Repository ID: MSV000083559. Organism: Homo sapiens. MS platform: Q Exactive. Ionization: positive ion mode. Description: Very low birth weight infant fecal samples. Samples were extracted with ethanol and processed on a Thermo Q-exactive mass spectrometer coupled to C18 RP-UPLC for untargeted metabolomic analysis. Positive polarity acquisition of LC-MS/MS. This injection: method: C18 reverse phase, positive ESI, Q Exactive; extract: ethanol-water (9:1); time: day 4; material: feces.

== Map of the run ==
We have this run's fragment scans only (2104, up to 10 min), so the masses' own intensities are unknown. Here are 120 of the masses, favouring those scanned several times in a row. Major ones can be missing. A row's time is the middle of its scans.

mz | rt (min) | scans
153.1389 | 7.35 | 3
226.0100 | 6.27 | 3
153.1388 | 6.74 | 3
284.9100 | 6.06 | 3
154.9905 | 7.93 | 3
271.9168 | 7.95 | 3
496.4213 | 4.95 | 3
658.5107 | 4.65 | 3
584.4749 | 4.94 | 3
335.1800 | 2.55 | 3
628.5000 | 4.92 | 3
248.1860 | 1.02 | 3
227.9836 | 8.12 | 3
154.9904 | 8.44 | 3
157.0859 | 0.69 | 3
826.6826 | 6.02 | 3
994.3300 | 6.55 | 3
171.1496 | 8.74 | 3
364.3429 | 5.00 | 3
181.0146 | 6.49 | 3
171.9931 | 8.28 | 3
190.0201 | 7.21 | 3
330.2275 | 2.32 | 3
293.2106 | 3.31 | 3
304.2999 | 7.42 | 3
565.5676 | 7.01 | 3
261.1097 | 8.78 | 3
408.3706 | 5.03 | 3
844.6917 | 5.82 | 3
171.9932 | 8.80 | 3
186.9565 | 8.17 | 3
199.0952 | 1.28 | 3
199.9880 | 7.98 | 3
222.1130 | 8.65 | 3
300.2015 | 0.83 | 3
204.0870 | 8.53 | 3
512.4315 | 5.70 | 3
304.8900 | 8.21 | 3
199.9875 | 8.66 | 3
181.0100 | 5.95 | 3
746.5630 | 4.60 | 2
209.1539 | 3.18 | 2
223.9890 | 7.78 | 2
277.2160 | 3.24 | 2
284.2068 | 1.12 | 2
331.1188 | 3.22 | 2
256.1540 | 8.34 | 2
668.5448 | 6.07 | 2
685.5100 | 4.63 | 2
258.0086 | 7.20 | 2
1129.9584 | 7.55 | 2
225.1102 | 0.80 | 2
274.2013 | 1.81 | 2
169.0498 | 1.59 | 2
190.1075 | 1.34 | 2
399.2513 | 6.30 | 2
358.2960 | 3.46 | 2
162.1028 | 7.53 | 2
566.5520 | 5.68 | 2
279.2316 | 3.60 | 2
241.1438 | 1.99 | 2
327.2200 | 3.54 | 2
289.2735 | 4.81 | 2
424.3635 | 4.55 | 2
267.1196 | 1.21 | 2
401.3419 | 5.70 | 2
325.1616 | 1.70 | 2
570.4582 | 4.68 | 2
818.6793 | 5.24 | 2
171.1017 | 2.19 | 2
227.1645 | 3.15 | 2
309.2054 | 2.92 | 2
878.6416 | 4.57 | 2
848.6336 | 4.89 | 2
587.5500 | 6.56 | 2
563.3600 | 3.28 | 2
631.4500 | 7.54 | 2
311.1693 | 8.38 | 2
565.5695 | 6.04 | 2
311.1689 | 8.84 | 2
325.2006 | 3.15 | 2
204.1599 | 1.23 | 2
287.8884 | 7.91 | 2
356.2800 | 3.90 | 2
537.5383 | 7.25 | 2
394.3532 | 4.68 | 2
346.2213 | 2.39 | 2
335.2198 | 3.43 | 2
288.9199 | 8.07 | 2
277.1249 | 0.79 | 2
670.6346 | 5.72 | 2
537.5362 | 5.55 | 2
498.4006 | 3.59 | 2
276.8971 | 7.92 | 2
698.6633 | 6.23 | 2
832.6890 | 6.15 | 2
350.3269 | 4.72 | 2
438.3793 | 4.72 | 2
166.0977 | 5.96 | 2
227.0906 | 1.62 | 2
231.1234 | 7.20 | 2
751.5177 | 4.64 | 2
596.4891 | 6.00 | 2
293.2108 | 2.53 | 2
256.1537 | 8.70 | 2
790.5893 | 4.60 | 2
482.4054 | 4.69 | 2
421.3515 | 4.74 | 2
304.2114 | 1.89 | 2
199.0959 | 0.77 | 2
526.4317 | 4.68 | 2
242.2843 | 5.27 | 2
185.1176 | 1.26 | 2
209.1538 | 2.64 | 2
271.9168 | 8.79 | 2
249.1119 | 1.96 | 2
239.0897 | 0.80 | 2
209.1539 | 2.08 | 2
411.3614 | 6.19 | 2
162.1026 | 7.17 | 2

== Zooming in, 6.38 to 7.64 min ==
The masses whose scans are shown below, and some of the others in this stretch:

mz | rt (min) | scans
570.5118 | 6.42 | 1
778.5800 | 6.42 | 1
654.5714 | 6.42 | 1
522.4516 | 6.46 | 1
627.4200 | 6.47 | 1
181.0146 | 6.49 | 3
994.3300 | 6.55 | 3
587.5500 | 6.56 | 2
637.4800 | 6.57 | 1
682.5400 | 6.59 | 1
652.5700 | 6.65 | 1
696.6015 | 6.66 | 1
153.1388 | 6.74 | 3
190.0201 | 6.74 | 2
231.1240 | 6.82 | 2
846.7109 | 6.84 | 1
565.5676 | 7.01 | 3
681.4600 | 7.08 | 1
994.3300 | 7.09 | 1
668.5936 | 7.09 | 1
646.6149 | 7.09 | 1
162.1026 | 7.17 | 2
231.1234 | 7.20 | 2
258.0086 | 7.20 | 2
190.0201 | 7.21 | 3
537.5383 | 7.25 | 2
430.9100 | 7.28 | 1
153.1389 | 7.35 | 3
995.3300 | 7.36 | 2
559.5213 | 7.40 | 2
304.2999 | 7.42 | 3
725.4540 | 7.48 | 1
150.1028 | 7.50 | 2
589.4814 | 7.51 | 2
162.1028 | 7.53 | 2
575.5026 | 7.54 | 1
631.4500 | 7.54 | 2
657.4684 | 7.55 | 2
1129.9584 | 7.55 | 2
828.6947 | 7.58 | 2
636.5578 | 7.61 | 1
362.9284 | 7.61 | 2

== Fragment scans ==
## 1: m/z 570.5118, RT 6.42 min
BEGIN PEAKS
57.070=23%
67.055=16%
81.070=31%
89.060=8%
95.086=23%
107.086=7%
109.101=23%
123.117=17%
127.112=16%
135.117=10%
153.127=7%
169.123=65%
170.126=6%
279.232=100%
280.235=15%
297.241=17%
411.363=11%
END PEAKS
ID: Tentative composition C34H68NO5+.
Peak assignments:
  57.070 C4H9+
  67.055 C5H7+
  81.070 C6H9+
  95.086 C7H11+
  107.086 C8H11+
  109.101 C8H13+
  123.117 C9H15+
  127.112 C8H15O+
  135.117 C10H15+
  153.127 C10H17O+
  169.123 C10H17O2+
  279.232 C18H31O2+
  297.241 C18H33O3+

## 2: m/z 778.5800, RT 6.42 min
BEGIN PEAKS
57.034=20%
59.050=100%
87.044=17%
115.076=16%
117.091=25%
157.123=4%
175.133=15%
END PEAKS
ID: Probably HexCer 37:2;O3, C43H81NO9, as [M+Na]+. This ion alone may not settle the call.
Peak assignments:
  57.034 C3H5O+
  59.050 C3H7O+
  87.044 C4H7O2+
  115.076 C6H11O2+
  117.091 C6H13O2+
  157.123 C9H17O2+
  175.133 C9H19O3+

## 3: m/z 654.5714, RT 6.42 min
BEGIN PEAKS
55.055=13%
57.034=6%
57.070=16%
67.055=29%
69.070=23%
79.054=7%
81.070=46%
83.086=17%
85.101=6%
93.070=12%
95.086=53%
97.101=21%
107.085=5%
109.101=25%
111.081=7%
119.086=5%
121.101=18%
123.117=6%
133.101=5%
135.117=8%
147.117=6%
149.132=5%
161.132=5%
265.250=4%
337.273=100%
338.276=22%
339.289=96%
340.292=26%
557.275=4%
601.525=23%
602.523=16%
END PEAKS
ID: The ion is C39H76NO6+.
Peak assignments:
  55.055 C4H7+
  57.034 C3H5O+
  57.070 C4H9+
  67.055 C5H7+
  69.070 C5H9+
  79.054 C6H7+
  81.070 C6H9+
  83.086 C6H11+
  85.101 C6H13+
  93.070 C7H9+
  95.086 C7H11+
  97.101 C7H13+
  107.085 C8H11+
  109.101 C8H13+
  111.081 C7H11O+
  119.086 C9H11+
  121.101 C9H13+
  123.117 C9H15+
  133.101 C10H13+
  135.117 C10H15+
  147.117 C11H15+
  149.132 C11H17+
  161.132 C12H17+
  337.273 C21H37O3+
  339.289 C21H39O3+

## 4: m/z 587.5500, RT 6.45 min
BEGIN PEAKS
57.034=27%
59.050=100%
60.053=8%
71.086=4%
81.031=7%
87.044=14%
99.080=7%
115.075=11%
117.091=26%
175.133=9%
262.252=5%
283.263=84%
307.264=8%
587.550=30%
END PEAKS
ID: [M+Na]+ of C36H72N2O2; probably N-[2-(hexadecanoylamino)ethyl]octadecanamide, CCCCCCCCCCCCCCCCCC(=O)NCCNC(=O)CCCCCCCCCCCCCCC or a near isomer. This ion alone may not settle the call.
Peak assignments:
  57.034 C3H5O+
  59.050 C3H7O+
  71.086 C5H11+
  81.031 C3H6NaO+
  87.044 C4H7O2+
  99.080 C6H11O+
  115.075 C6H11O2+
  117.091 C6H13O2+
  283.263 C18H35O2+
  307.264 C20H35O2+
  587.550 C36H72N2NaO2+ precursor

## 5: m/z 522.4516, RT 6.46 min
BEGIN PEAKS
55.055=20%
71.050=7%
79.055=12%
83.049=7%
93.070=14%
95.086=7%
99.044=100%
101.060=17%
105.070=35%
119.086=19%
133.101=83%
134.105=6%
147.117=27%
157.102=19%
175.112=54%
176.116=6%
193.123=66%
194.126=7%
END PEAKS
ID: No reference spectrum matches. Ranked ion formulas (unconfirmed): C32H60NO4+, score 0.68. Under C32H60NO4+: peaks explained: 193.123 C12H17O2+, 175.112 C12H15O+, 157.102 C12H13+, 147.117 C11H15+, 133.101 C10H13+, 119.086 C9H11+, 105.070 C8H9+, 101.060 C5H9O2+, 99.044 C5H7O2+, 95.086 C7H11+, 93.070 C7H9+, 83.049 C5H7O+, 79.055 C6H7+, 71.050 C4H7O+, 55.055 C4H7+.

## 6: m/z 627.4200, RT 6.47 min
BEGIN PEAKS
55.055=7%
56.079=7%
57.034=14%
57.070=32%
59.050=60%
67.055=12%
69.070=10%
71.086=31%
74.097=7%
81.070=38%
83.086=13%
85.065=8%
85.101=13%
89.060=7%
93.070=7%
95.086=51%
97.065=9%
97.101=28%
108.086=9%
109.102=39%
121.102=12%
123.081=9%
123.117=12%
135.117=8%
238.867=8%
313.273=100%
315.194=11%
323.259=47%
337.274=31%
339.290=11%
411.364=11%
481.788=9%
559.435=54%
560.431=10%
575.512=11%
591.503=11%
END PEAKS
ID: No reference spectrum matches. No confident formula. Small ions: 135.117 C10H15+, 123.117 C9H15+, 123.081 C8H11O+, 121.102 C9H13+, 109.102 C8H13+, 97.101 C7H13+, 97.065 C6H9O+, 95.086 C7H11+, 93.070 C7H9+, 89.060 C4H9O2+, 85.101 C6H13+, 83.086 C6H11+, 81.070 C6H9+, 74.097 C4H12N+, 71.086 C5H11+, 69.070 C5H9+, 67.055 C5H7+, 59.050 C3H7O+, 57.070 C4H9+, 57.034 C3H5O+, 55.055 C4H7+.

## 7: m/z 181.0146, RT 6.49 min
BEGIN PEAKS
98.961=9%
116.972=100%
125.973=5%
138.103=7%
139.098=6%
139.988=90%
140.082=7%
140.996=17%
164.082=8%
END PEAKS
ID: Probably not a sample metabolite as such: nickel adduct ion, NiC6H9N3+.

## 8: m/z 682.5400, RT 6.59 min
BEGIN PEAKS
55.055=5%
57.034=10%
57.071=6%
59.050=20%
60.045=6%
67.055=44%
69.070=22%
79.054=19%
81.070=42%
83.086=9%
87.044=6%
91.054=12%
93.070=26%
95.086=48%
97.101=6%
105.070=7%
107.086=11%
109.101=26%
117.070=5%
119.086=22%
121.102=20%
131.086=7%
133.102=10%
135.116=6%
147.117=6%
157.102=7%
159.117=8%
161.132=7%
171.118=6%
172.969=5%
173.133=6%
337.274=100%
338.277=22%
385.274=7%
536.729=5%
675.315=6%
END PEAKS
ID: The ion is C43H72NO5+. Class: Glycerolipids.
Peak assignments:
  55.055 C4H7+
  57.034 C3H5O+
  57.071 C4H9+
  59.050 C3H7O+
  67.055 C5H7+
  69.070 C5H9+
  79.054 C6H7+
  81.070 C6H9+
  83.086 C6H11+
  87.044 C4H7O2+
  91.054 C7H7+
  93.070 C7H9+
  95.086 C7H11+
  97.101 C7H13+
  105.070 C8H9+
  107.086 C8H11+
  109.101 C8H13+
  117.070 C9H9+
  119.086 C9H11+
  121.102 C9H13+
  131.086 C10H11+
  133.102 C10H13+
  135.116 C10H15+
  147.117 C11H15+
  157.102 C12H13+
  159.117 C12H15+
  161.132 C12H17+
  171.118 C13H15+
  173.133 C13H17+
  337.274 C21H37O3+
  385.274 C25H37O3+

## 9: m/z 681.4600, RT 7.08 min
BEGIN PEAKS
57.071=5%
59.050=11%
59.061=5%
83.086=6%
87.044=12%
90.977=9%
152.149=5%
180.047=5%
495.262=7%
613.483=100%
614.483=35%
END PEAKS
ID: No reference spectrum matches. No confident formula. Small ions: 87.044 C4H7O2+, 83.086 C6H11+, 59.061 C2H7N2+, 59.050 C3H7O+, 57.071 C4H9+.

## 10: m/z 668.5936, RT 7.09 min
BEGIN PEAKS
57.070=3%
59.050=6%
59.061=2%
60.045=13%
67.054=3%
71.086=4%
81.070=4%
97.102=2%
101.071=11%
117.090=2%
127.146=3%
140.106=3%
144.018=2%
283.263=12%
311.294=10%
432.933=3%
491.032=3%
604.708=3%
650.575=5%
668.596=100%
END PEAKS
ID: Lipid Cer 42:3;O2 (C42H79NO3, [M+Na]+); chains and positions are not fixed. This ion alone may not settle the call.
Peak assignments:
  57.070 C4H9+
  59.050 C3H7O+
  60.045 C2H6NO+
  67.054 C5H7+
  71.086 C5H11+
  81.070 C6H9+
  97.102 C7H13+
  140.106 C6H15NNaO+
  283.263 C18H35O2+
  311.294 C20H39O2+
  668.596 C42H79NNaO3+ precursor

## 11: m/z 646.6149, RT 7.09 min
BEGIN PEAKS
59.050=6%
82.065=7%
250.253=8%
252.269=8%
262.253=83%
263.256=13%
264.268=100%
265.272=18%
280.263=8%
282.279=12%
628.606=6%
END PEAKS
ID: Appears at about the same time as scan 10, and together they fit one molecule, C42H79NO3, as [M+Na]+ there and [M+H]+ here. [M+H]+ of Cer 42:3;O2, C42H79NO3 (rule-based lipid annotation).
Peak assignments:
  59.050 C3H7O+
  82.065 C5H8N+
  250.253 C17H32N+
  252.269 C17H34N+
  262.253 C18H32N+
  264.268 C18H34N+
  280.263 C18H34NO+
  282.279 C18H36NO+
  628.606 C42H78NO2+ loss of H2O

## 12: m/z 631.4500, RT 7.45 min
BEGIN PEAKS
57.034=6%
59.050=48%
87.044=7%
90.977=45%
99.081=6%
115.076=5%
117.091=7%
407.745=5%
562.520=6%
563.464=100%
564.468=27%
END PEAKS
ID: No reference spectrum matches. No confident formula. Small ions: 99.081 C6H11O+, 87.044 C4H7O2+, 59.050 C3H7O+, 57.034 C3H5O+.

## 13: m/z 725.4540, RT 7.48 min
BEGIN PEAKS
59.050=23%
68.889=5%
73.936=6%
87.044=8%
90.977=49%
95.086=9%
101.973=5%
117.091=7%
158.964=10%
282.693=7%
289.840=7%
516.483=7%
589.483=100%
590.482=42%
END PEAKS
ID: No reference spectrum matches. No confident formula. Small ions: 95.086 C7H11+, 87.044 C4H7O2+, 59.050 C3H7O+.

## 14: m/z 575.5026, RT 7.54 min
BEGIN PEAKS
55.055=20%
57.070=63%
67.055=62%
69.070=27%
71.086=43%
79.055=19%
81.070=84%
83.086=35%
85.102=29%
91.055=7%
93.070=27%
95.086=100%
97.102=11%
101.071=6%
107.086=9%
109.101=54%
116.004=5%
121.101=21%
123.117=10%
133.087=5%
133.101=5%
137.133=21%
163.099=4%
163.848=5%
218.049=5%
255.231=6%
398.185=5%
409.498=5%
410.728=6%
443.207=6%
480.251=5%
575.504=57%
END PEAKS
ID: The ion is C37H67O4+.
Peak assignments:
  55.055 C4H7+
  57.070 C4H9+
  67.055 C5H7+
  69.070 C5H9+
  71.086 C5H11+
  79.055 C6H7+
  81.070 C6H9+
  83.086 C6H11+
  85.102 C6H13+
  91.055 C7H7+
  93.070 C7H9+
  95.086 C7H11+
  97.102 C7H13+
  107.086 C8H11+
  109.101 C8H13+
  121.101 C9H13+
  123.117 C9H15+
  133.101 C10H13+
  137.133 C10H17+
  255.231 C16H31O2+
  575.504 C37H67O4+ precursor

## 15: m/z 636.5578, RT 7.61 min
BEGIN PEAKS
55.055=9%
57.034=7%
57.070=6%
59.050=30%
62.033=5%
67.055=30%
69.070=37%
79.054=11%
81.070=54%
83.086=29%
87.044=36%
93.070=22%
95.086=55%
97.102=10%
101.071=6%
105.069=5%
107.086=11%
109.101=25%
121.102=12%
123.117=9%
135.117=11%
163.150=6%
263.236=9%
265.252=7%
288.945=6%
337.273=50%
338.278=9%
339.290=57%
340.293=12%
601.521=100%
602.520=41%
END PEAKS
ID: [M+NH4]+ of DG 18:1_18:2, C39H70O5 (rule-based lipid annotation).
Peak assignments:
  55.055 C4H7+
  57.034 C3H5O+
  57.070 C4H9+
  59.050 C3H7O+
  67.055 C5H7+
  69.070 C5H9+
  79.054 C6H7+
  81.070 C6H9+
  83.086 C6H11+
  87.044 C4H7O2+
  93.070 C7H9+
  95.086 C7H11+
  97.102 C7H13+
  105.069 C8H9+
  107.086 C8H11+
  109.101 C8H13+
  121.102 C9H13+
  123.117 C9H15+
  135.117 C10H15+
  263.236 C18H31O+
  265.252 C18H33O+
  337.273 C21H37O3+
  339.290 C21H39O3+
  601.521 C39H69O4+ loss of H2O + NH3

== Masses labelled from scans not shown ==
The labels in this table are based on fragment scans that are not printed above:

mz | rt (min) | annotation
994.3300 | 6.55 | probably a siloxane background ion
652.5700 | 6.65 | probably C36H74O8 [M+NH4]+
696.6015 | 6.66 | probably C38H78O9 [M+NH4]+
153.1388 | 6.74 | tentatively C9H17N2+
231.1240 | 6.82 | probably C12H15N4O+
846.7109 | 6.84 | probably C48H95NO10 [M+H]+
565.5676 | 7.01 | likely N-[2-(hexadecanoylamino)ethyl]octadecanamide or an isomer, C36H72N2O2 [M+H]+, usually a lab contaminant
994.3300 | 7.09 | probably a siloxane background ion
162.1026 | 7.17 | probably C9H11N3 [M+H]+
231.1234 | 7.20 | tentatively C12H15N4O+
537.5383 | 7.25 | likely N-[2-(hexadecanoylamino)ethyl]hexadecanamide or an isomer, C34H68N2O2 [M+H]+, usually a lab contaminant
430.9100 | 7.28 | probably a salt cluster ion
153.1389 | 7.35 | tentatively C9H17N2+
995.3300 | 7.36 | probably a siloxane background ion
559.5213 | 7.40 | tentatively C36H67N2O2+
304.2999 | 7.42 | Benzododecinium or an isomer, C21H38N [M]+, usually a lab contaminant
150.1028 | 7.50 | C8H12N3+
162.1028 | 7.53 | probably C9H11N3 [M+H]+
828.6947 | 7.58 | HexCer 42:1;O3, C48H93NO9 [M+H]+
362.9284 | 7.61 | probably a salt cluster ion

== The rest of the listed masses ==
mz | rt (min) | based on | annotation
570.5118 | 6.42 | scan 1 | tentatively C34H68NO5+
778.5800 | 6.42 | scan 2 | likely HexCer 37:2;O3, C43H81NO9 [M+Na]+
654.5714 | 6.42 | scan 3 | C39H76NO6+
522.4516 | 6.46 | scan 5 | unknown
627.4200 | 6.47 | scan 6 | unknown
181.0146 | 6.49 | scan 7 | probably a nickel adduct ion
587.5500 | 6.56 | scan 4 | likely N-[2-(hexadecanoylamino)ethyl]octadecanamide or an isomer, C36H72N2O2 [M+Na]+, usually a lab contaminant
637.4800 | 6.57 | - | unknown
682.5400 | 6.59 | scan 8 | C43H72NO5+
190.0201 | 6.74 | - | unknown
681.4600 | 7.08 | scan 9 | unknown
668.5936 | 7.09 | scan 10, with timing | probably [M+Na]+ of the molecule that gives 646.6149 (Cer 42:3;O2)
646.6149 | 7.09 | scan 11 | Cer 42:3;O2, C42H79NO3 [M+H]+
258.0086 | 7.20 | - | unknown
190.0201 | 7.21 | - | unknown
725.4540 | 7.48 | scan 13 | unknown
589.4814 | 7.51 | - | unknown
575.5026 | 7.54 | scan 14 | C37H67O4+
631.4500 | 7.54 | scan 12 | unknown
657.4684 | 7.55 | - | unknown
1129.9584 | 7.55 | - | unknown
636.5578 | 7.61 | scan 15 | DG 18:1_18:2, C39H70O5 [M+NH4]+

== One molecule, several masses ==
- At 7.09 min, 2 masses probably come from one molecule, Cer 42:3;O2 (C42H79NO3): 646.6149 [M+H]+ and 668.5936 [M+Na]+.